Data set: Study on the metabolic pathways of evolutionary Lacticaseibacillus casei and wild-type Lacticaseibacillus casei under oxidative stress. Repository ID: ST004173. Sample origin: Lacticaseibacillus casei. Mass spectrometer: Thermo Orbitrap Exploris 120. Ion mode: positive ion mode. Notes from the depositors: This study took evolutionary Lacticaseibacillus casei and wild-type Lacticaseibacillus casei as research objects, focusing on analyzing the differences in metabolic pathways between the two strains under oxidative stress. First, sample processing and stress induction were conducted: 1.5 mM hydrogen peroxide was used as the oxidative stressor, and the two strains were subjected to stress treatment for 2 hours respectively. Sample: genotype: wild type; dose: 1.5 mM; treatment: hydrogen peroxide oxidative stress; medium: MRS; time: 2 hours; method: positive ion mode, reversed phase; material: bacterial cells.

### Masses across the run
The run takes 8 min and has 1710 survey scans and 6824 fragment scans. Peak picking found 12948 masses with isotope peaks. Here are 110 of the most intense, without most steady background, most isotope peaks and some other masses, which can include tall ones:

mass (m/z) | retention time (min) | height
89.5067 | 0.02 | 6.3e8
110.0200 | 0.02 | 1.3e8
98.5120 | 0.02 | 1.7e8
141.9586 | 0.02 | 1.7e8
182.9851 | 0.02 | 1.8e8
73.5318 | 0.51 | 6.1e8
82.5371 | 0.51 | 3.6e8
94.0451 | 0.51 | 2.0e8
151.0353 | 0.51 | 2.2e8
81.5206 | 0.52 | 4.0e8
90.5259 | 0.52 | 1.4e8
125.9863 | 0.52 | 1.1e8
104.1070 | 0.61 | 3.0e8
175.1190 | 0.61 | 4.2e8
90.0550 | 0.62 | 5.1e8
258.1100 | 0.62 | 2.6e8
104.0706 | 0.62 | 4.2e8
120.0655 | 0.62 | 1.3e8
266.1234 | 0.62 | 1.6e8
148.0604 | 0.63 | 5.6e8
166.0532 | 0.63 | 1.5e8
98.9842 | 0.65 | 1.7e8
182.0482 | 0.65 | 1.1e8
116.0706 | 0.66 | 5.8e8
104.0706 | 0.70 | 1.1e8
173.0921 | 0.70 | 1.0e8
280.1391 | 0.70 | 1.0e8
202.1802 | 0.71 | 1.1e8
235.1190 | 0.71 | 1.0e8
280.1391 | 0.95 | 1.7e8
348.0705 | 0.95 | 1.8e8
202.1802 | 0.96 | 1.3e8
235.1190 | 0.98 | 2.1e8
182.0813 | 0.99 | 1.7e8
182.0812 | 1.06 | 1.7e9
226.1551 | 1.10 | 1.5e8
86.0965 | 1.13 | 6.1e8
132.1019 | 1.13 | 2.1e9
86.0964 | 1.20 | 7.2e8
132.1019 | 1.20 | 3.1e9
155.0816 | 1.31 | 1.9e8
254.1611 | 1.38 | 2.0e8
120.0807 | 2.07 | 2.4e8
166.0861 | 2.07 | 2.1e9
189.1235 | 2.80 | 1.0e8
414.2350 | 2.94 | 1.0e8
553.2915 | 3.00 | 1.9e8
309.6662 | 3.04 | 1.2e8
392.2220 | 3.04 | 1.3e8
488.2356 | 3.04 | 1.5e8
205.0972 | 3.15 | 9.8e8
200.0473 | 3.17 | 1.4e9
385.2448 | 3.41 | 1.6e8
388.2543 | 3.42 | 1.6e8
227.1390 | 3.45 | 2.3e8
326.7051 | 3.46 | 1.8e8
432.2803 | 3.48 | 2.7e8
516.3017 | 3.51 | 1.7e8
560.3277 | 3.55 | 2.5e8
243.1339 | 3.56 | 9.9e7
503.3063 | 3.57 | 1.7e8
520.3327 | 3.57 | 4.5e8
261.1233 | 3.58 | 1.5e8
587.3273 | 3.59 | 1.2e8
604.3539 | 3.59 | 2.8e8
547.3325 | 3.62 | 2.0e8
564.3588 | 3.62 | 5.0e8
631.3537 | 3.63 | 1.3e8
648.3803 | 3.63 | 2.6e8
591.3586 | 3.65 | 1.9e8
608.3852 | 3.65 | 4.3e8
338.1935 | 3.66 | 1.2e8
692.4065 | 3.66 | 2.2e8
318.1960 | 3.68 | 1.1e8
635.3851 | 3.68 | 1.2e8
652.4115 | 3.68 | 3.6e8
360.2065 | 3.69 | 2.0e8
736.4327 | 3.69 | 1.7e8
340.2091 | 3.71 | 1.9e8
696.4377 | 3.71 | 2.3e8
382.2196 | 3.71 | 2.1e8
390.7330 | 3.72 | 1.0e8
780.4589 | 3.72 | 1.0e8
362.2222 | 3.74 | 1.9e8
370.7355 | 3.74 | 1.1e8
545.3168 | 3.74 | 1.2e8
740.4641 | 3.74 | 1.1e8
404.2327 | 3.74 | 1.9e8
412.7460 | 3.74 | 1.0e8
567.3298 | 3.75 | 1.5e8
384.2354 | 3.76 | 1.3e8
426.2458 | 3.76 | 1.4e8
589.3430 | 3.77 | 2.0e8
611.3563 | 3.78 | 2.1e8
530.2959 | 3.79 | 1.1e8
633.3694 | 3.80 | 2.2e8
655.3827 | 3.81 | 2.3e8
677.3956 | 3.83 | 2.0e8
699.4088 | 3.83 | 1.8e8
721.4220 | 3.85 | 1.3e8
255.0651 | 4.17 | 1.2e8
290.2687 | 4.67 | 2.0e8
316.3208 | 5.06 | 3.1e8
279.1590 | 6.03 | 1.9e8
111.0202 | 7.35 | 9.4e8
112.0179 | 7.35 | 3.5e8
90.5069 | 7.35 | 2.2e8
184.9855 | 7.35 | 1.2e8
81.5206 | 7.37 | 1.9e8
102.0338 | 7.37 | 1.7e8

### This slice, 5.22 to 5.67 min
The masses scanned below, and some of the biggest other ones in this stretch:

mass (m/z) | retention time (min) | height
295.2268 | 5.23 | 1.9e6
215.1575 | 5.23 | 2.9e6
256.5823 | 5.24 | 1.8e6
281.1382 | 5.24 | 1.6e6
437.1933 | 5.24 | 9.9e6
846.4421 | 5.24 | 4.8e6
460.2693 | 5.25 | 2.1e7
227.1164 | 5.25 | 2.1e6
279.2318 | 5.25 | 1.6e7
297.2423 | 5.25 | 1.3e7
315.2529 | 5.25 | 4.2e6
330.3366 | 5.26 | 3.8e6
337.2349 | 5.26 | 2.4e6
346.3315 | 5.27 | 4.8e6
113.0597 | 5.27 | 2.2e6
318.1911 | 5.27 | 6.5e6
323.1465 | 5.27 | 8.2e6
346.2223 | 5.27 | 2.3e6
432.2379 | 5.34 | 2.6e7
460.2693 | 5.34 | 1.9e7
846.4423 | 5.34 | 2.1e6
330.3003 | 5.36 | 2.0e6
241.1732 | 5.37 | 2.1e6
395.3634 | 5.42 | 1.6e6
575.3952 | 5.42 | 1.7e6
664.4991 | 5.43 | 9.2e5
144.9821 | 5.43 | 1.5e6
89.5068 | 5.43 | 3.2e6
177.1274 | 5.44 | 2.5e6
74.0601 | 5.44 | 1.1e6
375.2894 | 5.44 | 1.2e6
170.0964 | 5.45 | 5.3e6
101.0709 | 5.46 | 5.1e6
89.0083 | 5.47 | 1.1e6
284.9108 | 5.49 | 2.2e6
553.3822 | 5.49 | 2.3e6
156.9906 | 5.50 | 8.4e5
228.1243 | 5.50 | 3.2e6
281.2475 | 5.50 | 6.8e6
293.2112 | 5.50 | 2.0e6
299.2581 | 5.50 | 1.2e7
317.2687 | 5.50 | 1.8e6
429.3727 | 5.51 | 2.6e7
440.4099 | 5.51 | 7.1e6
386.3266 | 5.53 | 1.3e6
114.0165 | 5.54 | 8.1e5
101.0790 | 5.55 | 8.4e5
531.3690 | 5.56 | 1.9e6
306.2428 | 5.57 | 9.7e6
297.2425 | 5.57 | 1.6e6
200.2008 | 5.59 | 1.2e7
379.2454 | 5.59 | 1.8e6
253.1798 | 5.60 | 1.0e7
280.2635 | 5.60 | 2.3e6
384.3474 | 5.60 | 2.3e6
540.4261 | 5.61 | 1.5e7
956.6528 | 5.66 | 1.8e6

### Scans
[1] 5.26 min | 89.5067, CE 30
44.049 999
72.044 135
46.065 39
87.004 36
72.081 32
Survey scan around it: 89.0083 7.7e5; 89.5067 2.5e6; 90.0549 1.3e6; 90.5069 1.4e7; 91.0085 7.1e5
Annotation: No confident formula. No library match. The spectrum may be mixed.

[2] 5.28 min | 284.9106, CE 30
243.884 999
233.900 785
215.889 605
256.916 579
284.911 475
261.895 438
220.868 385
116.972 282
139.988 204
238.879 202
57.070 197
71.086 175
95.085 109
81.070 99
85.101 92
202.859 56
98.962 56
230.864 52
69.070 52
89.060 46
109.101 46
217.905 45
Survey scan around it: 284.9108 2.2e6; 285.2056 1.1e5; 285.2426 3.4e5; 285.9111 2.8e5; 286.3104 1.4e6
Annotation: Likely inorganic or metal-containing ion. Estimated probability 0.80.

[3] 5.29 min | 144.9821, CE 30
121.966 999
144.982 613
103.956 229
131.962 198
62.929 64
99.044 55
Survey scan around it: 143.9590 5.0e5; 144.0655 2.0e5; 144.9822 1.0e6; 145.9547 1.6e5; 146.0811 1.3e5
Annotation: Likely inorganic or metal-containing ion. Estimated probability 0.80.

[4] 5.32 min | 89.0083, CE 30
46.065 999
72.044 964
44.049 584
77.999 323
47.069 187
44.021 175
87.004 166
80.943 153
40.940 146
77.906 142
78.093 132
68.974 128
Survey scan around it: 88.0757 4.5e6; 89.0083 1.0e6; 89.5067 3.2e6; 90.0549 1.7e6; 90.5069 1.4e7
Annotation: No confident formula. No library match. The spectrum may be mixed.

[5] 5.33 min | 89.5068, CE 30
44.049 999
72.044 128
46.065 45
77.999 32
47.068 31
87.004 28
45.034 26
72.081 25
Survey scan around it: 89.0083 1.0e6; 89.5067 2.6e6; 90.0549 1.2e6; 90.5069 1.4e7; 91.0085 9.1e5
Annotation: No confident formula. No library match. The spectrum may be mixed.

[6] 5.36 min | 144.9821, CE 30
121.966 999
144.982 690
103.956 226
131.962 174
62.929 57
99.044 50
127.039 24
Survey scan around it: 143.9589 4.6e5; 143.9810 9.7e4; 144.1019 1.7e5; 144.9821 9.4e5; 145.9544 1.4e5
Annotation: Likely inorganic or metal-containing ion. Estimated probability 0.80.

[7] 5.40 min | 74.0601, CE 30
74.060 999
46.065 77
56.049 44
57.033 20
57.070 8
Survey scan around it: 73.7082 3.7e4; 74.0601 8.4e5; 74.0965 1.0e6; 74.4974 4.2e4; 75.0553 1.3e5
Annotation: C3H8NO+; most likely C3H7NO as [M+H]+. No structure assigned. Estimated probability 0.84. The spectrum may be mixed.
Peaks: m/z 46.065 C2H8N+ (loss of CO) | m/z 56.049 C3H6N+ (loss of H2O) | m/z 57.033 C3H5O+ (loss of NH3) | m/z 74.060 precursor
Candidates for C3H7NO [M+H]+, with the chance of each: Aminoacetone, CC(=O)CN, p=0.23 | Propanamide, CCC(N)=O, p=0.09 | 2-aminoprop-2-en-1-ol, C=C(N)CO, p=0.03 | other, p=0.65

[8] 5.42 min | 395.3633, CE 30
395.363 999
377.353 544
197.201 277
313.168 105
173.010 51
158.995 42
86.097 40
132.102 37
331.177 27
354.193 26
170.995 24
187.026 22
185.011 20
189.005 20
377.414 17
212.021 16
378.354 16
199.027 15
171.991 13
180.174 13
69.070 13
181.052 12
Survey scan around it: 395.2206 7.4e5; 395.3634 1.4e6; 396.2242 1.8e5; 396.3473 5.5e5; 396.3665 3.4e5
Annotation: Mass differences fit H2O to 377.353. Tentative formulas, best first: C24H47N2O2+, score 0.89. Under C24H47N2O2+: fragment formulas: 377.353 C24H45N2O+, 197.201 C12H25N2+, 132.102 C6H14NO2+, 86.097 C5H12N+. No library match.

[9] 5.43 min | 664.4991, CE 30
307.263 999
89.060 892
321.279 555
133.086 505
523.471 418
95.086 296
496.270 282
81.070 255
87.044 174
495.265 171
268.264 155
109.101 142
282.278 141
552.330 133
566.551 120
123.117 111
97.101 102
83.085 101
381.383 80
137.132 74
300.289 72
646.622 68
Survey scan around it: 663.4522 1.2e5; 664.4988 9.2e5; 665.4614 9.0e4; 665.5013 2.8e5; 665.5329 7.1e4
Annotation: Tentative formulas, best first: C35H70NO10+, score 0.76. The first would be C35H66O10 as [M+NH4]+. Under C35H70NO10+: assigned ions: 523.471 C33H63O4+, 321.279 C21H37O2+, 307.263 C20H35O2+, 300.289 C18H38NO2+, 282.278 C18H36NO+, 268.264 C17H34NO+, 137.132 C10H17+, 123.117 C9H15+, 109.101 C8H13+, 97.101 C7H13+, 95.086 C7H11+, 87.044 C4H7O2+, 83.085 C6H11+, 81.070 C6H9+. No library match.

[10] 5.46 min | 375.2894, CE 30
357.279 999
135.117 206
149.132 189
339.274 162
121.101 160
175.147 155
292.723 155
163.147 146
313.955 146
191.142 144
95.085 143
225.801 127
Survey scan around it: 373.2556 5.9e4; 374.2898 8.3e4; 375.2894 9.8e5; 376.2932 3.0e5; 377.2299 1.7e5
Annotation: C24H39O3+; most likely C24H38O3 as [M+H]+. No structure assigned. Estimated probability 0.77.
Peaks: m/z 95.085 C7H11+ | m/z 121.101 C9H13+ | m/z 135.117 C10H15+ | m/z 149.132 C11H17+ | m/z 191.142 C13H19O+ | m/z 357.279 C24H37O2+ (loss of H2O)

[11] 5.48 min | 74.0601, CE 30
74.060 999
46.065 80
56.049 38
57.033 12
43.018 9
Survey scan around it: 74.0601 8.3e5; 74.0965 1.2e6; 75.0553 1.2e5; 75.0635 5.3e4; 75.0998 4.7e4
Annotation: C3H8NO+; most likely C3H7NO as [M+H]+. No structure assigned. Estimated probability 0.82. The spectrum may be mixed.
Peaks: m/z 43.018 C2H3O+ (loss of CH5N) | m/z 46.065 C2H8N+ (loss of CO) | m/z 56.049 C3H6N+ (loss of H2O) | m/z 57.033 C3H5O+ (loss of NH3) | m/z 74.060 precursor
Candidates for C3H7NO [M+H]+, with the chance of each: Acetone oxime, CC(C)=NO, p=0.05 | 2-aminoprop-2-en-1-ol, C=C(N)CO, p=0.04 | Oxazolidine, C1COCN1, p=0.03 | other, p=0.88

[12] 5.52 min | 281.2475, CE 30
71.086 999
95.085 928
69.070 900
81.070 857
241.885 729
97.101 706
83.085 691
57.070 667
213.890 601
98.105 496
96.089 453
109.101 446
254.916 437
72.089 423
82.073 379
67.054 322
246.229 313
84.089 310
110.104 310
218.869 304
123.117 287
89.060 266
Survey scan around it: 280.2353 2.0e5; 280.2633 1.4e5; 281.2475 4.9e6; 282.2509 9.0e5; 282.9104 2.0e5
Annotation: Ion formula C18H33O2+; adduct and structure open. Estimated probability 1.00.
Peaks: m/z 57.070 C4H9+ | m/z 67.054 C5H7+ | m/z 69.070 C5H9+ | m/z 71.086 C5H11+ | m/z 81.070 C6H9+ | m/z 83.085 C6H11+ | m/z 95.085 C7H11+ | m/z 97.101 C7H13+ | m/z 109.101 C8H13+ | m/z 123.117 C9H15+

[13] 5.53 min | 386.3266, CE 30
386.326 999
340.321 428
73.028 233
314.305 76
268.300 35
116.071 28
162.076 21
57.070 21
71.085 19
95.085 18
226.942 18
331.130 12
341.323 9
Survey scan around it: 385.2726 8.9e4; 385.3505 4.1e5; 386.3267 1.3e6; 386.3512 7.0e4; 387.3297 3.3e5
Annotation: Best ion formula, uncertain: C22H44NO4+. Estimated probability 0.86. Class: Carboxylic acids and derivatives.
Peaks: m/z 57.070 C4H9+ | m/z 71.085 C5H11+ | m/z 73.028 C3H5O2+ | m/z 95.085 C7H11+ | m/z 116.071 C5H10NO2+ | m/z 162.076 C6H12NO4+ | m/z 268.300 C18H38N+ | m/z 314.305 C19H40NO2+ (loss of C3H4O2) | m/z 340.321 C21H42NO2+ (loss of CH2O2) | m/z 386.326 precursor

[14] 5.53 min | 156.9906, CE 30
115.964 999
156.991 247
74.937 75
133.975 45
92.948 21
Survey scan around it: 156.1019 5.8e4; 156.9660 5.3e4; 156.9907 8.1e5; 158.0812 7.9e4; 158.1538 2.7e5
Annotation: Probably not a sample metabolite as such: nickel adduct ion, NiC4H7N2O+. Estimated probability 0.84.

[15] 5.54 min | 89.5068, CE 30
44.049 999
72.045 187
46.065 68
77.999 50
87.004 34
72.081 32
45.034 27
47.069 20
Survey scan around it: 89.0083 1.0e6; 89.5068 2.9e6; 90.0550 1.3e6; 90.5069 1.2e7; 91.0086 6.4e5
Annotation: No confident formula. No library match. The spectrum may be mixed.

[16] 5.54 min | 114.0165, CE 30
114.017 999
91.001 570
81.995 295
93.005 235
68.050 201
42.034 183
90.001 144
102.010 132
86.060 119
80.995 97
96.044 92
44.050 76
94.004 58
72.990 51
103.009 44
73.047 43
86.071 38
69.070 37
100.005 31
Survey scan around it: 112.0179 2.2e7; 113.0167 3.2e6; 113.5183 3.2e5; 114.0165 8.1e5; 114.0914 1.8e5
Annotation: Fragments with one fitting formula: 42.034 C2H4N+. No confident formula. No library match.

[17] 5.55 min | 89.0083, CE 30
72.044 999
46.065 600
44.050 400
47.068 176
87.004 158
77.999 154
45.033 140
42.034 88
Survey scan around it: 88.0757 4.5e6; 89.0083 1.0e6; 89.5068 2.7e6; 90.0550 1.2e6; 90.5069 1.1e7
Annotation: No confident formula. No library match. The spectrum may be mixed.

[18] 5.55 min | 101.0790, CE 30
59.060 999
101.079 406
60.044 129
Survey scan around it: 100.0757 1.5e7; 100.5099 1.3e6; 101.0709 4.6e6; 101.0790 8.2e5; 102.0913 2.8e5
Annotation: Ion formula C5H10NO+; adduct and structure open. What was isolated is the M+1 isotope of that ion. The spectrum may be mixed.

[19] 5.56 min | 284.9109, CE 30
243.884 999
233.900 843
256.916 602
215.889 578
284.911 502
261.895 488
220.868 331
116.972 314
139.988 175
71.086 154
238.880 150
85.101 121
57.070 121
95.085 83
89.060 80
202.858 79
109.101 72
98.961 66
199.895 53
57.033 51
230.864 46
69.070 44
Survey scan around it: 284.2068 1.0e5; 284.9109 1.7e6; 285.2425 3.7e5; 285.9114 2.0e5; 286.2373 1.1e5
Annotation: Likely inorganic or metal-containing ion. Estimated probability 0.80.

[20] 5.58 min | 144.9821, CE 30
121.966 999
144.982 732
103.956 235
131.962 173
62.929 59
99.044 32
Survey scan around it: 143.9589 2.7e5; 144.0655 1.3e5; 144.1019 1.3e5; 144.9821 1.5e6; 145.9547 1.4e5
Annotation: Likely inorganic or metal-containing ion. Estimated probability 0.80.

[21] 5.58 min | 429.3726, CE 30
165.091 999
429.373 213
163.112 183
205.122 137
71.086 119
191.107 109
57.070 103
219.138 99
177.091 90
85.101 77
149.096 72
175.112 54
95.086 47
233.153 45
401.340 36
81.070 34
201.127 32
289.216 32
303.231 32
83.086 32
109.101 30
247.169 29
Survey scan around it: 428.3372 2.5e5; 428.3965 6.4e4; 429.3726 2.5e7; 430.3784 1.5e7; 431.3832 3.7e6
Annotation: Ion formula C29H49O2+; adduct and structure open. Estimated probability 0.99. Class: Prenol lipids.
Peaks: m/z 57.070 C4H9+ | m/z 71.086 C5H11+ | m/z 85.101 C6H13+ | m/z 95.086 C7H11+ | m/z 149.096 C10H13O+ | m/z 163.112 C11H15O+ | m/z 165.091 C10H13O2+ | m/z 175.112 C12H15O+ | m/z 177.091 C11H13O2+ | m/z 191.107 C12H15O2+ | m/z 205.122 C13H17O2+ | m/z 219.138 C14H19O2+ | m/z 233.153 C15H21O2+ | m/z 429.373 precursor

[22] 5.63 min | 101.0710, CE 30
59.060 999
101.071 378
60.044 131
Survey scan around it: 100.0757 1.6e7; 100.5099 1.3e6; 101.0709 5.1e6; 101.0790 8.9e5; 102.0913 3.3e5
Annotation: C4H9N2O+; most likely C4H8N2O as [M+H]+. No structure assigned. Estimated probability 0.98. Class: Carboxylic acids and derivatives.
Peaks: m/z 59.060 C2H7N2+ (loss of C2H2O) | m/z 60.044 C2H6NO+ (loss of C2H3N) | m/z 101.071 precursor
Candidates for C4H8N2O [M+H]+, with the chance of each: N-(methyliminomethyl)acetamide, CN=CNC(C)=O, p=0.07 | N-(1-aminoethylidene)acetamide, CC(=O)N=C(C)N, p=0.06 | other, p=0.87

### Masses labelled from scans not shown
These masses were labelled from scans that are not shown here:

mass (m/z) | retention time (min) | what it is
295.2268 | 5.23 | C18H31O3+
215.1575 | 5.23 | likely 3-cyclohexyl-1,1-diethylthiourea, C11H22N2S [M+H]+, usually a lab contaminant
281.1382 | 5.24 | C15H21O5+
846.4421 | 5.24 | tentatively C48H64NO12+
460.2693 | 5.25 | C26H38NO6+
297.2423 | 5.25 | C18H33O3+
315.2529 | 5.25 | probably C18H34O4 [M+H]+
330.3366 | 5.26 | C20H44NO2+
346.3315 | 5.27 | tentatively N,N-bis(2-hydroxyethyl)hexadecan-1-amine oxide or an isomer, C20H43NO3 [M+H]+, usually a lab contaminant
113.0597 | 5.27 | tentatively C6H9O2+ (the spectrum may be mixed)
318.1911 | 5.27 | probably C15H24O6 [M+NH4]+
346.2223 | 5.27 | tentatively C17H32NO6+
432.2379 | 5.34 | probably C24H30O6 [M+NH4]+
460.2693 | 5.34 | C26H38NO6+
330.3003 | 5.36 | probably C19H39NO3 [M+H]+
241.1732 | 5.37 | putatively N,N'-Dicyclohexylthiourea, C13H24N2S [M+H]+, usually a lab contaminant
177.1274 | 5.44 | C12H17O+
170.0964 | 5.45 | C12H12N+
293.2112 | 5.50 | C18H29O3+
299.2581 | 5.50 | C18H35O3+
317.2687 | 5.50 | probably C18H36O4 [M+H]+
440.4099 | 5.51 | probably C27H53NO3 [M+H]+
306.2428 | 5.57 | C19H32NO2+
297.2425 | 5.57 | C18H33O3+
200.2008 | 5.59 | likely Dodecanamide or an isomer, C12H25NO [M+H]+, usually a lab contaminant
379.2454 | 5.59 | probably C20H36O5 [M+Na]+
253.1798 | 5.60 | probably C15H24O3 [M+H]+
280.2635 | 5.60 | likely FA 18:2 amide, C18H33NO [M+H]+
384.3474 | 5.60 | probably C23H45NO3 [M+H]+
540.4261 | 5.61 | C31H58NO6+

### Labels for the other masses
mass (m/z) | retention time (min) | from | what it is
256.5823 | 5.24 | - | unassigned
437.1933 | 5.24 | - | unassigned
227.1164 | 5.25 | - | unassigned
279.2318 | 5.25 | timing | probably [M+H-2H2O]+ of the molecule that gives 315.2529 (C18H34O4)
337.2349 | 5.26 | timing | probably [M+Na]+ of the molecule that gives 315.2529 (C18H34O4)
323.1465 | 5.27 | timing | probably [M+Na]+ of the molecule that gives 318.1911 (C15H24O6)
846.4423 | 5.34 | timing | probably [2M+NH4]+ of the molecule that gives 432.2379 (C24H30O6)
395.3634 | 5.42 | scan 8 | unassigned
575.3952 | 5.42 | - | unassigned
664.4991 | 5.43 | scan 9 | unassigned
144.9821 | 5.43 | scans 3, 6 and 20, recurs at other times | probably an inorganic or metal-containing ion (perhaps background, or a peak's tail)
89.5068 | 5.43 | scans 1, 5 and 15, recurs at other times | unassigned (perhaps background, or a peak's tail)
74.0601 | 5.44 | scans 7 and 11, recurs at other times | probably C3H7NO [M+H]+ (the spectrum may be mixed) (perhaps background, or a peak's tail)
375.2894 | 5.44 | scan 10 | probably C24H38O3 [M+H]+
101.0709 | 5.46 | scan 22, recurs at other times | probably C4H8N2O [M+H]+ (perhaps background, or a peak's tail)
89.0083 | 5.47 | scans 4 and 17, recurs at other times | unassigned (perhaps background, or a peak's tail)
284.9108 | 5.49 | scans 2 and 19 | probably an inorganic or metal-containing ion
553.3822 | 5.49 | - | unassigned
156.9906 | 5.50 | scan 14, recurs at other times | probably a nickel adduct ion (perhaps background, or a peak's tail)
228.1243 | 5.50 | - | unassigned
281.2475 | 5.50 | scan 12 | C18H33O2+
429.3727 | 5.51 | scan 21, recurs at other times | C29H49O2+ (perhaps background, or a peak's tail)
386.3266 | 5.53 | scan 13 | tentatively C22H44NO4+
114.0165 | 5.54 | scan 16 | unassigned
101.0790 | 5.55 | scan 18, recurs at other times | perhaps an isotope peak of C5H10NO+ (perhaps background, or a peak's tail)
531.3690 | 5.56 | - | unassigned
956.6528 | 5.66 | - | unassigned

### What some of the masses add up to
- At 5.25 min, 3 masses probably come from one molecule, C18H34O4: 315.2529 [M+H]+, 337.2349 [M+Na]+ and 279.2318 [M+H-2H2O]+.
- At 5.27 min, 2 masses probably come from one molecule, C15H24O6: 318.1911 [M+NH4]+ and 323.1465 [M+Na]+.
- At 5.34 min, 2 masses probably come from one molecule, C24H30O6: 432.2379 [M+NH4]+ and 846.4423 [2M+NH4]+.